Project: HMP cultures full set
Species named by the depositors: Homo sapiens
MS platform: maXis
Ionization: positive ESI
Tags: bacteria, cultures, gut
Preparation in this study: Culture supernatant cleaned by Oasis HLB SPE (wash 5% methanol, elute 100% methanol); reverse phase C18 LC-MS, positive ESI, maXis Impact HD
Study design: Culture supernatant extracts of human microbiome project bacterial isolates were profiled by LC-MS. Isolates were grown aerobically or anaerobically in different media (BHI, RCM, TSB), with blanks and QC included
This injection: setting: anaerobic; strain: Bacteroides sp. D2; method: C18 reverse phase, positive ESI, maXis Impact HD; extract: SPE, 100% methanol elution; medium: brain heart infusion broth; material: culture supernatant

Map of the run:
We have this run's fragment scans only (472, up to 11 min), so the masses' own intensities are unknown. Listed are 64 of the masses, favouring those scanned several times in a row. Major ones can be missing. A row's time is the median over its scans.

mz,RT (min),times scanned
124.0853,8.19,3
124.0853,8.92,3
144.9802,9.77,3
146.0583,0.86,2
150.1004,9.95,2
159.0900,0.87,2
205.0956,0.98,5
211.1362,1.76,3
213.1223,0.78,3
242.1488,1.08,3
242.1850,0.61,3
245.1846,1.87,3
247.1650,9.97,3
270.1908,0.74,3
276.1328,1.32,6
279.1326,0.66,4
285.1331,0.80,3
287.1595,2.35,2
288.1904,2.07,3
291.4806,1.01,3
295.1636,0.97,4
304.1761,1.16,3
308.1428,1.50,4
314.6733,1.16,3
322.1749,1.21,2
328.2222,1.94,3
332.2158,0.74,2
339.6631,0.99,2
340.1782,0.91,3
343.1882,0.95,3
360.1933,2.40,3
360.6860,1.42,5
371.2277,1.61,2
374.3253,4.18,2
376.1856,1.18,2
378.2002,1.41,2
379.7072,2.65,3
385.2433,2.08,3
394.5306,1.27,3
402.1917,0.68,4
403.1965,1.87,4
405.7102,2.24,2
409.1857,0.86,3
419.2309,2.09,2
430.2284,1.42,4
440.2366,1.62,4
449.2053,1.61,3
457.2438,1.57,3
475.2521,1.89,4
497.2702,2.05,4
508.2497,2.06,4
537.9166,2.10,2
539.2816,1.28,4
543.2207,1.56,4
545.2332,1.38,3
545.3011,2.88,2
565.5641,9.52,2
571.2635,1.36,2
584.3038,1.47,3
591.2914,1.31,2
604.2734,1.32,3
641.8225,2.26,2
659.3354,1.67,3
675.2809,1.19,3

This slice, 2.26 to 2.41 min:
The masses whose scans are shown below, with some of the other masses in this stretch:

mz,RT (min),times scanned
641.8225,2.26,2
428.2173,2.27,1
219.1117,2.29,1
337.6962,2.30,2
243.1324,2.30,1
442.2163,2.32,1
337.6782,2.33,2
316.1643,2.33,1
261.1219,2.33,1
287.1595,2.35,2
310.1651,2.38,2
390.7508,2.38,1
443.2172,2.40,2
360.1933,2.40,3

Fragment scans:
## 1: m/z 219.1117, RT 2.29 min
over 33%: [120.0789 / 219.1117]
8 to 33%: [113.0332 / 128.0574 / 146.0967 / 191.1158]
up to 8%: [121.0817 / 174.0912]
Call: Ion formula C12H15N2O2+; adduct and structure open. A better scan would help confirm this.

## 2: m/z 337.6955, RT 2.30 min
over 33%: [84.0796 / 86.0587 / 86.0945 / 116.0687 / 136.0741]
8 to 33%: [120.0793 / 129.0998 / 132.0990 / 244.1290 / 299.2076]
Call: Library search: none. No formula scored well. Small ions: 86.0587 C4H8NO+, 84.0796 C5H10N+. Possible markers: 84.0796 (lysine or pipecolate immonium).

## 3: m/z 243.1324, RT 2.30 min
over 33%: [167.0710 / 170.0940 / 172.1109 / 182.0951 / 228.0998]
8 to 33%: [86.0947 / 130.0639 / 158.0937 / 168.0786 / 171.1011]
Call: Best ion formula, uncertain: C11H19N2O4+. A better scan would help confirm this.

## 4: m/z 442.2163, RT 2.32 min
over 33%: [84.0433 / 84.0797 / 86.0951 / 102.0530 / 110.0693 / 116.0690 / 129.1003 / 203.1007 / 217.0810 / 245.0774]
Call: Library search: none. No formula scored well. Small ions: 116.0690 C5H10NO2+, 86.0951 C5H12N+, 84.0797 C5H10N+. Possible markers: 86.0951 (leucine or isoleucine immonium), 84.0797 (lysine or pipecolate immonium).

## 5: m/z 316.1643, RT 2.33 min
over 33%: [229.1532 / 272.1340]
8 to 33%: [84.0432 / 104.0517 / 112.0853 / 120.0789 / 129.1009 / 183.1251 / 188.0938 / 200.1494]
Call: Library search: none. No formula scored well.

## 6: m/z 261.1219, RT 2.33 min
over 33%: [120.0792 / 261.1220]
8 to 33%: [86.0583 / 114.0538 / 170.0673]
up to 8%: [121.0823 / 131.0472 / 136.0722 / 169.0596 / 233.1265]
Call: [M+H]+ of C14H16N2O3, probably cyclo(Phe-4-Hyp), O=C1C(Cc2ccccc2)N=C(O)C2CC(O)CN12. Class: Carboxylic acids and derivatives.
Candidates for C14H16N2O3 [M+H]+, with the chance of each:
- cyclo(Phe-4-Hyp), O=C1C(Cc2ccccc2)N=C(O)C2CC(O)CN12: 0.71
- cyclo(-L-Phe-D-6-Hyp), O=C1C(Cc2ccccc2)N=C(O)C2(O)CCCN12: 0.10
- other: 0.19
Fragment ions:
- 261.1220 precursor
- 233.1265 C13H17N2O2+
- 170.0673 C7H10N2O3+•
- 169.0596 C7H9N2O3+ (piece *C1N=C(O)C2CC(O)CN2C1=O)
- 114.0538 C5H8NO2+

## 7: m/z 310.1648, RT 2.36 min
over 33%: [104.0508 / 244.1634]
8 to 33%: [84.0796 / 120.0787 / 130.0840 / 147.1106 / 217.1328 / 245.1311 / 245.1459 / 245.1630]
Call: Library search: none. No formula scored well. Small ions: 84.0796 C5H10N+. Possible markers: 84.0796 (lysine or pipecolate immonium).

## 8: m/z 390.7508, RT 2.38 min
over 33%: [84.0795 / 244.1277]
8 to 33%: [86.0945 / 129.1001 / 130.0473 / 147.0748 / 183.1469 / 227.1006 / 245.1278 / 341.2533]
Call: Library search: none. No formula scored well. Small ions: 147.0748 C5H11N2O3+, 84.0795 C5H10N+. Possible markers: 84.0795 (lysine or pipecolate immonium).

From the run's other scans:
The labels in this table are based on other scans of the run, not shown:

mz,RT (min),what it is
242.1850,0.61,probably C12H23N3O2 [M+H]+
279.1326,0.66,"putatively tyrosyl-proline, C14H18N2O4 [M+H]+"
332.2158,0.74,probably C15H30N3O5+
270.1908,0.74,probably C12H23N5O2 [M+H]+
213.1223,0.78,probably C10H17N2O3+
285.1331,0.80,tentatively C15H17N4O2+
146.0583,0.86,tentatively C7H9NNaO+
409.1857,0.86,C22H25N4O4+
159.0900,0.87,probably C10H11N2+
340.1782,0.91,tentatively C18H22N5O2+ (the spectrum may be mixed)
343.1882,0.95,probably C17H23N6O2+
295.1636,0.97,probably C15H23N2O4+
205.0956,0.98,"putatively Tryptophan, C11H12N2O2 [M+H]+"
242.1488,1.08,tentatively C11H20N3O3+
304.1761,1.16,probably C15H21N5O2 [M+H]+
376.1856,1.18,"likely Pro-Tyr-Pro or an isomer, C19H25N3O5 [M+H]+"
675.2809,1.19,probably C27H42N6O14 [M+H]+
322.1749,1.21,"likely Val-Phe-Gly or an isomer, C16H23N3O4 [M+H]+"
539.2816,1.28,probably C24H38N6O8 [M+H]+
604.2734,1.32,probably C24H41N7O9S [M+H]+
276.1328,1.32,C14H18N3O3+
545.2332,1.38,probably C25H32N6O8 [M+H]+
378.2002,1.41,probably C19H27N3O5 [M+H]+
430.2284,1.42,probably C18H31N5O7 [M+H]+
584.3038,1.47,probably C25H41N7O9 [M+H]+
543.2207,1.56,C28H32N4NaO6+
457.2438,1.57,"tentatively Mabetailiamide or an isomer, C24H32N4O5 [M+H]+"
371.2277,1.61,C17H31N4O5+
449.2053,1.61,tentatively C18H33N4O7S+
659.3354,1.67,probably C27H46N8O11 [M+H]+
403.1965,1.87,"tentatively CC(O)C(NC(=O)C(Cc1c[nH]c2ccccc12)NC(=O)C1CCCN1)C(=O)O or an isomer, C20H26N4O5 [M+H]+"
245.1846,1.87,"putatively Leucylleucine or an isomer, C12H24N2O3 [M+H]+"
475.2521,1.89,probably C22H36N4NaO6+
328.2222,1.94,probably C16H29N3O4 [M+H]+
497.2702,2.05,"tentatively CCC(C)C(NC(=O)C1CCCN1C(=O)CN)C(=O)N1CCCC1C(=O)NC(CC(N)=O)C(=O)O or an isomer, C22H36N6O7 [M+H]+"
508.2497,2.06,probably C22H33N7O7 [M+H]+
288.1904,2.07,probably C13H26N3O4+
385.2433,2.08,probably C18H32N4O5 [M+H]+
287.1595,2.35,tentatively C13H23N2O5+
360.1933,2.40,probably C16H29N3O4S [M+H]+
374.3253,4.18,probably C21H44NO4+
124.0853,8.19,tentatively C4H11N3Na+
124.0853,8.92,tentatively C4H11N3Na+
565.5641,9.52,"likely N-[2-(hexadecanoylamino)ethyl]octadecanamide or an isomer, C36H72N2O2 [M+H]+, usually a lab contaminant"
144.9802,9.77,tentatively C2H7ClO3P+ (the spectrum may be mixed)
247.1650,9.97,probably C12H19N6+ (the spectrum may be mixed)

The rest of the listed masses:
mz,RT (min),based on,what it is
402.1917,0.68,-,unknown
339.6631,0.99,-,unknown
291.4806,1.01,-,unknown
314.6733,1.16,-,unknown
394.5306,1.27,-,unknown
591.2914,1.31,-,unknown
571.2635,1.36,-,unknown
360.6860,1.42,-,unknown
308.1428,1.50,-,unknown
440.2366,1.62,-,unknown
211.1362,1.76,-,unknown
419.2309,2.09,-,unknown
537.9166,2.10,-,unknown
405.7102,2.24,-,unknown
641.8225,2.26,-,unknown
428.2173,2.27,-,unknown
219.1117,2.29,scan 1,probably C12H15N2O2+
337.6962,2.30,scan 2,unknown
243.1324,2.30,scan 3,tentatively C11H19N2O4+
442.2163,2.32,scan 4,unknown
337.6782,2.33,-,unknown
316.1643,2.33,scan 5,unknown
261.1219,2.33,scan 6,"likely cyclo(Phe-4-Hyp), C14H16N2O3 [M+H]+"
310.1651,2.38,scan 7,unknown
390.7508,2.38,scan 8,unknown
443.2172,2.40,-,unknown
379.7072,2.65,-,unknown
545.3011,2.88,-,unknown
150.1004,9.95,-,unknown